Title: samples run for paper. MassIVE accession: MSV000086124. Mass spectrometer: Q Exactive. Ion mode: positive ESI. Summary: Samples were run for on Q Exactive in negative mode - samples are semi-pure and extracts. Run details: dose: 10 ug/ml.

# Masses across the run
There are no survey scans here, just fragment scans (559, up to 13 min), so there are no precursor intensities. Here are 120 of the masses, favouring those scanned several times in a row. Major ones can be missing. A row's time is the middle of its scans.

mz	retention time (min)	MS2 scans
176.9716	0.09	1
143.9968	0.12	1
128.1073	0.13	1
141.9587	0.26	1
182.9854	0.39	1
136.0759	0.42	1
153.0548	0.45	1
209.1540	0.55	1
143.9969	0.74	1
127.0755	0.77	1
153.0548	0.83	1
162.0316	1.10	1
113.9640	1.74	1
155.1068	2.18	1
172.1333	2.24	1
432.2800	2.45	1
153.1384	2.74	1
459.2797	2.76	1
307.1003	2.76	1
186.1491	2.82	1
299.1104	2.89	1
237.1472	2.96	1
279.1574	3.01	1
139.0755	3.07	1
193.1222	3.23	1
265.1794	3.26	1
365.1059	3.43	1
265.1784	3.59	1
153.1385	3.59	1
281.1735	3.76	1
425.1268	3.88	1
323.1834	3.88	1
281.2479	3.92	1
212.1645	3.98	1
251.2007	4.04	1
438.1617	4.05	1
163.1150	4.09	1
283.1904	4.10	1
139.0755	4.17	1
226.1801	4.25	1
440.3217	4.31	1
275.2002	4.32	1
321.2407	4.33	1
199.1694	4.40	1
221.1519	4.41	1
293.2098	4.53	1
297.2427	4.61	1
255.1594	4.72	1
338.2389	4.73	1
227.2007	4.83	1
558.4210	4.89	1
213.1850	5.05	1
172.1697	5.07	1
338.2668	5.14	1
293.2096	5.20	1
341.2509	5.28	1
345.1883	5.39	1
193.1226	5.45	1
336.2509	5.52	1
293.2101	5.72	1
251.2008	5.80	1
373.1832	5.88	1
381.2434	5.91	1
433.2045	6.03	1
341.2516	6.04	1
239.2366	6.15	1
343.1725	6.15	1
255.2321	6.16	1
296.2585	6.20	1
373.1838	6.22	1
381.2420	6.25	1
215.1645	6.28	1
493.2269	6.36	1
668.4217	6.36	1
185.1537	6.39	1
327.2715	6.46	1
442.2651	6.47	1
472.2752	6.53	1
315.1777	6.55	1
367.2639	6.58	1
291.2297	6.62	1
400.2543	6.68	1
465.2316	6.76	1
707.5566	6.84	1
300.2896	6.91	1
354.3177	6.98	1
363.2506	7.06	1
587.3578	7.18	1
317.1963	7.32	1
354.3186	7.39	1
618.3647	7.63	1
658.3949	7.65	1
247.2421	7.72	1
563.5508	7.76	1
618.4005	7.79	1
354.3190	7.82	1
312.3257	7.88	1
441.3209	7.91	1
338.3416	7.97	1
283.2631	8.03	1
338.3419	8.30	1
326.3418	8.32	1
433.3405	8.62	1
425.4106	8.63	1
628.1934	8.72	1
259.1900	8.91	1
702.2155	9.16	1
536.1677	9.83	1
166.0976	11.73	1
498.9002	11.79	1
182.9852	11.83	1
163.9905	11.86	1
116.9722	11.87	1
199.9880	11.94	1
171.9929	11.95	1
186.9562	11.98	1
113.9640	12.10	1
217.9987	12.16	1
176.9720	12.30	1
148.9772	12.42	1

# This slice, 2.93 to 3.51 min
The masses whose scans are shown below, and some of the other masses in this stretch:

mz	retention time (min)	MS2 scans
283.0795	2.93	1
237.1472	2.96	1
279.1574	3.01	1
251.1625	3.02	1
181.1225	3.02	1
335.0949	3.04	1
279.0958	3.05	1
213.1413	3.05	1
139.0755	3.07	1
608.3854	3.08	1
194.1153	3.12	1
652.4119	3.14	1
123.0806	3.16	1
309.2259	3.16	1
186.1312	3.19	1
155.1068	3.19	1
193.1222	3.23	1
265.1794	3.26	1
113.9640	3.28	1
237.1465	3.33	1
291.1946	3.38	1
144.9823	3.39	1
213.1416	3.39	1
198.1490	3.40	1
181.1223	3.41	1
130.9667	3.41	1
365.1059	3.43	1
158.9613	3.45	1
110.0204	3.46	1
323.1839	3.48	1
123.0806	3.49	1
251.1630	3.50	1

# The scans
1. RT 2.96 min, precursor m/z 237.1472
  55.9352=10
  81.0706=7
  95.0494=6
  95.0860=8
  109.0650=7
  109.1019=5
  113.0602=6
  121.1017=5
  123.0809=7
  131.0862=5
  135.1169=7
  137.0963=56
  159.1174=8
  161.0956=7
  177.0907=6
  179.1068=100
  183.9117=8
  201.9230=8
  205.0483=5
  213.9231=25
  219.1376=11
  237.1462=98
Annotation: Precursor loses H2O to 219.1376. By mass alone: 159.1174 C12H15+, 137.0963 C9H13O+, 135.1169 C10H15+, 131.0862 C10H11+, 123.0809 C8H11O+, 121.1017 C9H13+, 113.0602 C6H9O2+, 109.1019 C8H13+, 109.0650 C7H9O+, 95.0860 C7H11+, 95.0494 C6H7O+, 81.0706 C6H9+.

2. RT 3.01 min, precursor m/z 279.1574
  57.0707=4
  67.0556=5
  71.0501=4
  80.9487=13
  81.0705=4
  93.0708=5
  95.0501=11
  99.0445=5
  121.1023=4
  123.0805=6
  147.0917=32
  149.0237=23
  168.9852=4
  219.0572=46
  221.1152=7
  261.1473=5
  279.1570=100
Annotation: Precursor loses H2O to 261.1473. By mass alone: 147.0917 C9H11N2+, 99.0445 C5H7O2+, 95.0501 C6H7O+, 93.0708 C7H9+, 81.0705 C6H9+, 57.0707 C4H9+.

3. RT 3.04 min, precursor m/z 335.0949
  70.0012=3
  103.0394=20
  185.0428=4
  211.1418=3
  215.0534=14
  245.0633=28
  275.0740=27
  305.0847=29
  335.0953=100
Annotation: Ion C11H20NaO10+, likely [M+Na]+ of C11H20O10; structure open.
Structure candidates for C11H20O10 [M+Na]+, most likely first:
CC(=O)OCOCOCOCOCOCOCOC(C)=O (0.17)
not listed (0.83)
Assigned peaks:
103.0394 C4H7O3+
185.0428 C6H10NaO5+ (loss of C5H10O5)
215.0534 C7H12NaO6+ (loss of C4H8O4)
245.0633 C8H14NaO7+ (loss of C3H6O3)
275.0740 C9H16NaO8+ (loss of C2H4O2)
305.0847 C10H18NaO9+ (loss of CH2O)
335.0953 C11H20NaO10+ (precursor)

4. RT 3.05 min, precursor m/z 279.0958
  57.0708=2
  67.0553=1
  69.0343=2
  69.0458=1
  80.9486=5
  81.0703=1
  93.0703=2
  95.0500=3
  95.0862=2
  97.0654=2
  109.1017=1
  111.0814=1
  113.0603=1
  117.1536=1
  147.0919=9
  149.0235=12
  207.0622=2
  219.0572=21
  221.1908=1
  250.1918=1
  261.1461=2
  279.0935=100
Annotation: By mass alone: 147.0919 C9H11N2+, 113.0603 C6H9O2+, 111.0814 C7H11O+, 97.0654 C6H9O+, 95.0862 C7H11+, 95.0500 C6H7O+, 93.0703 C7H9+, 81.0703 C6H9+, 69.0343 C4H5O+.

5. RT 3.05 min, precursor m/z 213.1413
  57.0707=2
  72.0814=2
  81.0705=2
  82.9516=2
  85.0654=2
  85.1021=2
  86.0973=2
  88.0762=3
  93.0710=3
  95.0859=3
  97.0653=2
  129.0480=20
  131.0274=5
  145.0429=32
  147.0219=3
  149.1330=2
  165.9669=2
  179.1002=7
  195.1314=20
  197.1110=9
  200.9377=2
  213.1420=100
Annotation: Precursor loses H2O to 195.1314. By mass alone: 149.1330 C11H17+, 95.0859 C7H11+, 86.0973 C5H12N+, 85.1021 C6H13+, 81.0705 C6H9+, 72.0814 C4H10N+, 57.0707 C4H9+.

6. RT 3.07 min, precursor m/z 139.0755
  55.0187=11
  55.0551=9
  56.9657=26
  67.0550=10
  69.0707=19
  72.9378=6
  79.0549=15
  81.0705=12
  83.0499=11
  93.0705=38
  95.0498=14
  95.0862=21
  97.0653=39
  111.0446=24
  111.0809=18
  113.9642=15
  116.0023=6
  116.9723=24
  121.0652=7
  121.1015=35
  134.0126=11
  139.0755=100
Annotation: The ion is C8H11O2+.
Structure candidates for C8H10O2 [M+H]+, most likely first:
2-Acetyl-3,5-dimethylfuran, CC(=O)c1oc(C)cc1C (0.04)
3-Acetyl-2,5-dimethylfuran, CC(=O)c1cc(C)oc1C (0.04)
1-(4,5-dimethylfuran-2-yl)ethanone, CC(=O)c1cc(C)c(C)o1 (0.04)
[(E)-hex-2-en-4-ynyl] acetate, CC#CC=CCOC(C)=O (0.03)
not listed (0.85)
Assigned peaks:
55.0187 C3H3O+ (loss of C5H8O)
55.0551 C4H7+ (loss of C4H4O2)
67.0550 C5H7+ (loss of C3H4O2)
69.0707 C5H9+ (loss of C3H2O2)
79.0549 C6H7+ (loss of C2H4O2)
81.0705 C6H9+ (loss of C2H2O2)
83.0499 C5H7O+ (loss of C3H4O)
93.0705 C7H9+ (loss of CH2O2)
95.0498 C6H7O+ (loss of C2H4O)
95.0862 C7H11+ (loss of CO2)
97.0653 C6H9O+ (loss of C2H2O)
111.0446 C6H7O2+ (loss of C2H4)
111.0809 C7H11O+ (loss of CO)
121.0652 C8H9O+ (loss of H2O)
139.0755 C8H11O2+ (precursor)

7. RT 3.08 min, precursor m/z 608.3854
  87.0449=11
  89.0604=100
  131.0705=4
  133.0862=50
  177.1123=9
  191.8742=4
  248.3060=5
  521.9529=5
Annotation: HO-PEG13-OH, OCCOCCOCCOCCOCCOCCOCCOCCOCCOCCOCCOCCOCCO; C26H54O14, [M+NH4]+. No standard was run. Class: Organooxygen compounds.
Structure candidates for C26H54O14 [M+NH4]+, most likely first:
HO-PEG13-OH, OCCOCCOCCOCCOCCOCCOCCOCCOCCOCCOCCOCCOCCO (0.97)
not listed (0.03)
Assigned peaks:
87.0449 C4H7O2+
89.0604 C4H9O2+ (piece *CCOCCO)
131.0705 C6H11O3+
133.0862 C6H13O3+ (piece *CCOCCOCCO)
177.1123 C8H17O4+ (piece *CCOCCOCCOCCO)

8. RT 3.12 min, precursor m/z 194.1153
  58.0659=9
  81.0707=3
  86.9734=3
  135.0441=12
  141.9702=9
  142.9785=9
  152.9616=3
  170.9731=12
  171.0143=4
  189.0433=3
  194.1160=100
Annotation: Ion formula probably C9H17NNaO2+. This ion alone may not settle the call.

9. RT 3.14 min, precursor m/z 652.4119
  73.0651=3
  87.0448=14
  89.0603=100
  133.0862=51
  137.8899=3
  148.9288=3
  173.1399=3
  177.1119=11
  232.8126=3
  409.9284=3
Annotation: [M+NH4]+ of C28H58O15, probably HO-PEG14-OH, OCCOCCOCCOCCOCCOCCOCCOCCOCCOCCOCCOCCOCCOCCO.
Structure candidates for C28H58O15 [M+NH4]+, most likely first:
HO-PEG14-OH, OCCOCCOCCOCCOCCOCCOCCOCCOCCOCCOCCOCCOCCOCCO (0.85)
not listed (0.15)
Assigned peaks:
87.0448 C4H7O2+
89.0603 C4H9O2+ (piece *CCOCCO)
133.0862 C6H13O3+ (piece *CCOCCOCCO)
177.1119 C8H17O4+ (piece *CCOCCOCCOCCO)

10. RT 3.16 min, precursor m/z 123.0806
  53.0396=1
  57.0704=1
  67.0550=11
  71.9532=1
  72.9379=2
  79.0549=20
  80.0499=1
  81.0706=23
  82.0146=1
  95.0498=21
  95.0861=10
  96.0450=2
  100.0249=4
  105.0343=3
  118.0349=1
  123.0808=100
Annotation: Ion C8H11O+, likely [M+H]+ of C8H10O; structure open.
Structure candidates for C8H10O [M+H]+, most likely first:
4-Ethylphenol, CCc1ccc(O)cc1 (0.14)
1-Phenylethanol, CC(O)c1ccccc1 (0.07)
2-Ethylphenol, CCc1ccccc1O (0.04)
2-Methylbenzyl alcohol, Cc1ccccc1CO (0.03)
not listed (0.72)
Assigned peaks:
53.0396 C4H5+ (loss of C4H6O)
67.0550 C5H7+ (loss of C3H4O)
79.0549 C6H7+ (loss of C2H4O)
81.0706 C6H9+ (loss of C2H2O)
95.0498 C6H7O+ (loss of C2H4)
95.0861 C7H11+ (loss of CO)
123.0808 C8H11O+ (precursor)

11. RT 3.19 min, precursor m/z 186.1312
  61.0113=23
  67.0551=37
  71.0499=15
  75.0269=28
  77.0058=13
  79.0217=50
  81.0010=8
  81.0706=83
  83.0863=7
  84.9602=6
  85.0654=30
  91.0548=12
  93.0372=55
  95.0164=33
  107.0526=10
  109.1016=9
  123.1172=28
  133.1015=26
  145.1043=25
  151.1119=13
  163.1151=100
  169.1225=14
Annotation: By mass alone: 123.1172 C9H15+, 109.1016 C8H13+, 83.0863 C6H11+, 81.0706 C6H9+, 67.0551 C5H7+.

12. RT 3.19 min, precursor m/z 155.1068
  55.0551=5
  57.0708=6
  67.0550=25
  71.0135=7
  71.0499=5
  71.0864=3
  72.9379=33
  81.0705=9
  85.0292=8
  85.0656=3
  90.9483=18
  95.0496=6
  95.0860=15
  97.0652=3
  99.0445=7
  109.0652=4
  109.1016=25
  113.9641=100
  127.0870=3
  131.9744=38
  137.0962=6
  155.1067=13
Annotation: Ion C9H15O2+, likely [M+H]+ of C9H14O2; structure open. Much of the strong signal is not assigned to this ion.

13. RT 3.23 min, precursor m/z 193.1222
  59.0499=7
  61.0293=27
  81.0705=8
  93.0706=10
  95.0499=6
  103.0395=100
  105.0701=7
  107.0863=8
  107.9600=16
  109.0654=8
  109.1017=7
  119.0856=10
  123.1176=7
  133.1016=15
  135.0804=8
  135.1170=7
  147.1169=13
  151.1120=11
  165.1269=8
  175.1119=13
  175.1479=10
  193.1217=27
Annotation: The ion is C12H17O2+.

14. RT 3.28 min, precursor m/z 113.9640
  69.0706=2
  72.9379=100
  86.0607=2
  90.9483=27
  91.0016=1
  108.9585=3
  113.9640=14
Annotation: Likely iron adduct ion: FeC2H4NO+.

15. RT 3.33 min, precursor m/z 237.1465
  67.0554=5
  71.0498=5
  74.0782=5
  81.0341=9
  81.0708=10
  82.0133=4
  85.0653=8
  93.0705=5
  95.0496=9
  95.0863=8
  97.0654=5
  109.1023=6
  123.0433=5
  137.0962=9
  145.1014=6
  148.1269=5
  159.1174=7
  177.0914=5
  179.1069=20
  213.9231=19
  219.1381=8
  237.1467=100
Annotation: Ion formula probably C12H22NaO3+. This spectrum alone may not be enough to confirm it.
Assigned peaks:
67.0554 C5H7+ (loss of C7H15NaO3)
71.0498 C4H7O+ (loss of C8H15NaO2)
81.0341 C5H5O+
81.0708 C6H9+ (loss of C6H13NaO3)
85.0653 C5H9O+ (loss of C7H13NaO2)
93.0705 C7H9+
95.0496 C6H7O+
95.0863 C7H11+ (loss of C5H11NaO3)
97.0654 C6H9O+ (loss of C6H13NaO2)
109.1023 C8H13+ (loss of C4H9NaO3)
137.0962 C9H13O+
145.1014 C11H13+
159.1174 C12H15+
237.1467 C12H22NaO3+ (precursor)

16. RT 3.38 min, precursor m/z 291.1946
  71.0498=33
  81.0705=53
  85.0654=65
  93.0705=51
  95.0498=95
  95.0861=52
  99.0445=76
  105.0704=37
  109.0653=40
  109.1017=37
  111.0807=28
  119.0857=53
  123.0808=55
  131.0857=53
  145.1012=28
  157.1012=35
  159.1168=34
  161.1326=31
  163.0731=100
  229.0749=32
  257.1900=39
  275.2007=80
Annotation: Ion formula probably C18H27O3+.
Assigned peaks:
71.0498 C4H7O+
81.0705 C6H9+
85.0654 C5H9O+
93.0705 C7H9+ (loss of C11H18O3)
95.0498 C6H7O+ (loss of C12H20O2)
95.0861 C7H11+ (loss of C11H16O3)
99.0445 C5H7O2+ (loss of C13H20O)
105.0704 C8H9+ (loss of C10H18O3)
109.0653 C7H9O+ (loss of C11H18O2)
109.1017 C8H13+ (loss of C10H14O3)
111.0807 C7H11O+ (loss of C11H16O2)
119.0857 C9H11+ (loss of C9H16O3)
123.0808 C8H11O+ (loss of C10H16O2)
131.0857 C10H11+ (loss of C8H16O3)
145.1012 C11H13+ (loss of C7H14O3)
157.1012 C12H13+ (loss of C6H14O3)
159.1168 C12H15+ (loss of C6H12O3)
161.1326 C12H17+ (loss of C6H10O3)

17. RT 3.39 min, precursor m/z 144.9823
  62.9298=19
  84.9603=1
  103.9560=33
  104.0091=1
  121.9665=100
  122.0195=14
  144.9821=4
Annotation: Reads as inorganic or metal-containing ion.

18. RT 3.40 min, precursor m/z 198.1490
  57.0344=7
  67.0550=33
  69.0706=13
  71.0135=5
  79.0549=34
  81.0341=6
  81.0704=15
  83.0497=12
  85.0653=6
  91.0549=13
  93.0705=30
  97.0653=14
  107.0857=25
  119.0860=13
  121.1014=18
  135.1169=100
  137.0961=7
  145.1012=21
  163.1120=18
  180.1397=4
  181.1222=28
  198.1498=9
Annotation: The ion is C11H20NO2+. A better scan would help confirm this.
Assigned peaks:
57.0344 C3H5O+ (loss of C8H15NO)
67.0550 C5H7+ (loss of C6H13NO2)
69.0706 C5H9+ (loss of C6H11NO2)
71.0135 C3H3O2+ (loss of C8H17N)
79.0549 C6H7+ (loss of C5H13NO2)
81.0341 C5H5O+ (loss of C6H15NO)
81.0704 C6H9+ (loss of C5H11NO2)
83.0497 C5H7O+ (loss of C6H13NO)
85.0653 C5H9O+ (loss of C6H11NO)
91.0549 C7H7+
93.0705 C7H9+ (loss of C4H11NO2)
97.0653 C6H9O+ (loss of C5H11NO)
107.0857 C8H11+ (loss of C3H9NO2)
119.0860 C9H11+
121.1014 C9H13+ (loss of C2H7NO2)
135.1169 C10H15+ (loss of CH5NO2)
137.0961 C9H13O+ (loss of C2H7NO)
145.1012 C11H13+ (loss of 2 H2O + NH3)
163.1120 C11H15O+ (loss of H2O + NH3)
180.1397 C11H18NO+ (loss of H2O)
181.1222 C11H17O2+ (loss of NH3)
198.1498 C11H20NO2+ (precursor)

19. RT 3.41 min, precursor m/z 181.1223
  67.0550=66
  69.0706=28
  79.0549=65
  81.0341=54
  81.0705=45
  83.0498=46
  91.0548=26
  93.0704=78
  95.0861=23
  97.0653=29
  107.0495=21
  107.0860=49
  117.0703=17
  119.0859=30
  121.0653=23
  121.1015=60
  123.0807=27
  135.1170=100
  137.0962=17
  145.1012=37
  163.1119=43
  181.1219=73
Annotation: The ion is C11H17O2+.
Assigned peaks:
67.0550 C5H7+ (loss of C6H10O2)
69.0706 C5H9+ (loss of C6H8O2)
79.0549 C6H7+ (loss of C5H10O2)
81.0341 C5H5O+ (loss of C6H12O)
81.0705 C6H9+ (loss of C5H8O2)
83.0498 C5H7O+ (loss of C6H10O)
91.0548 C7H7+ (loss of C4H10O2)
93.0704 C7H9+ (loss of C4H8O2)
95.0861 C7H11+ (loss of C4H6O2)
97.0653 C6H9O+ (loss of C5H8O)
107.0495 C7H7O+ (loss of C4H10O)
107.0860 C8H11+ (loss of C3H6O2)
117.0703 C9H9+
119.0859 C9H11+ (loss of C2H6O2)
121.0653 C8H9O+ (loss of C3H8O)
121.1015 C9H13+ (loss of C2H4O2)
123.0807 C8H11O+ (loss of C3H6O)
135.1170 C10H15+ (loss of CH2O2)
137.0962 C9H13O+ (loss of C2H4O)
145.1012 C11H13+ (loss of 2 H2O)
163.1119 C11H15O+ (loss of H2O)
181.1219 C11H17O2+ (precursor)

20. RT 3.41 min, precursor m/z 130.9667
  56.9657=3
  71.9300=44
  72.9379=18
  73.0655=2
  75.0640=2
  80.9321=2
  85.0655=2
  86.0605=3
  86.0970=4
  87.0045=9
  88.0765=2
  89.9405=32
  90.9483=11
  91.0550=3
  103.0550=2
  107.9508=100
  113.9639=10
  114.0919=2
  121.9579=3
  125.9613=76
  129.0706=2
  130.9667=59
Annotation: Reads as inorganic or metal-containing ion.

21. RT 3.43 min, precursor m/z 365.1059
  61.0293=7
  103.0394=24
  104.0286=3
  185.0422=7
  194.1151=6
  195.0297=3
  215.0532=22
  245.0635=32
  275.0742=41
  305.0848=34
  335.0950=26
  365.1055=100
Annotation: [M+Na]+ of C12H22O11; probably Melibiose, OCC1OC(OCC2OC(O)C(O)C(O)C2O)C(O)C(O)C1O or a near isomer.
Structure candidates for C12H22O11 [M+Na]+, most likely first:
Melibiose, OCC1OC(OCC2OC(O)C(O)C(O)C2O)C(O)C(O)C1O (0.16)
CC(=O)OCOCOCOCOCOCOCOCOC(C)=O (0.09)
not listed (0.75)
Assigned peaks:
61.0293 C2H5O2+
103.0394 C4H7O3+
185.0422 C6H10NaO5+ (loss of C6H12O6)
195.0297 C9H7O5+
215.0532 C7H12NaO6+ (loss of C5H10O5)
245.0635 C8H14NaO7+ (loss of C4H8O4)
275.0742 C9H16NaO8+ (loss of C3H6O3)
305.0848 C10H18NaO9+ (loss of C2H4O2)
335.0950 C11H20NaO10+ (loss of CH2O)
365.1055 C12H22NaO11+ (precursor)

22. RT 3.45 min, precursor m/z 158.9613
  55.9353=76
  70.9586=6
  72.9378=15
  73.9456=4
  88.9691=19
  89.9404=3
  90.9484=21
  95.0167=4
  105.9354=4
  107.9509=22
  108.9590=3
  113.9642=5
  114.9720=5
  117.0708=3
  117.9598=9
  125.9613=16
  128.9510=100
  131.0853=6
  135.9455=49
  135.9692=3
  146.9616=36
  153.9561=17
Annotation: Reads as salt cluster ion.

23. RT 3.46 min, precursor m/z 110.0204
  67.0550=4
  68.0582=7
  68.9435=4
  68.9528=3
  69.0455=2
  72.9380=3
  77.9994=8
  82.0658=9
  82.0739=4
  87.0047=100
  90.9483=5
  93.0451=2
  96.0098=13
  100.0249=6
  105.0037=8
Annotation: Reads as inorganic or metal-containing ion.

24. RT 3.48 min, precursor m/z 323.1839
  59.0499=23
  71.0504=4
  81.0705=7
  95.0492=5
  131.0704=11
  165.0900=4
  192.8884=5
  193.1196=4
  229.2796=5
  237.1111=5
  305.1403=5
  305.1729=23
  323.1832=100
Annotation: By mass alone: 131.0704 C6H11O3+, 95.0492 C6H7O+, 81.0705 C6H9+, 59.0499 C3H7O+.

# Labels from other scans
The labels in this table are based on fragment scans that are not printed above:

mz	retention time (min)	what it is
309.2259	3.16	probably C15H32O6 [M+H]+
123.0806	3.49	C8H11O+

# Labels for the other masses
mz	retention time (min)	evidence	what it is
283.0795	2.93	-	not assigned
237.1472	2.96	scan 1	not assigned
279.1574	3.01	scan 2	not assigned
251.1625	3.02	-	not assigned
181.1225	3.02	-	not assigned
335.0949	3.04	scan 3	probably C11H20O10 [M+Na]+
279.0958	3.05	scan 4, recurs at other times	not assigned (perhaps background, or a peak's tail)
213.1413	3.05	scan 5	not assigned
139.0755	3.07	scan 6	C8H11O2+
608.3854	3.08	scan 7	HO-PEG13-OH, C26H54O14 [M+NH4]+, usually a lab contaminant
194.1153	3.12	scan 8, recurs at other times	tentatively C9H17NNaO2+ (perhaps background, or a peak's tail)
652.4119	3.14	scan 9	likely HO-PEG14-OH, C28H58O15 [M+NH4]+, usually a lab contaminant
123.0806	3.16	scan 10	probably C8H10O [M+H]+
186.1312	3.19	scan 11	not assigned
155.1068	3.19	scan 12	probably C9H14O2 [M+H]+ (the spectrum may be mixed)
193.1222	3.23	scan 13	probably C12H17O2+
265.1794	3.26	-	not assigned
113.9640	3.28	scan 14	probably an iron adduct ion
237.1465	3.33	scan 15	tentatively C12H22NaO3+
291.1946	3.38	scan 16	tentatively C18H27O3+
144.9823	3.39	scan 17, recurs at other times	probably an inorganic or metal-containing ion (perhaps background, or a peak's tail)
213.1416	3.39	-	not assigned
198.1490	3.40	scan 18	probably C11H20NO2+
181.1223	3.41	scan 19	C11H17O2+
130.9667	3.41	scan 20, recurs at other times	probably an inorganic or metal-containing ion (perhaps background, or a peak's tail)
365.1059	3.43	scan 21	likely Melibiose or an isomer, C12H22O11 [M+Na]+
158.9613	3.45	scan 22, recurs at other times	probably a salt cluster ion (perhaps background, or a peak's tail)
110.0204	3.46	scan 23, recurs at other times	probably an inorganic or metal-containing ion (perhaps background, or a peak's tail)
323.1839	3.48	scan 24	not assigned
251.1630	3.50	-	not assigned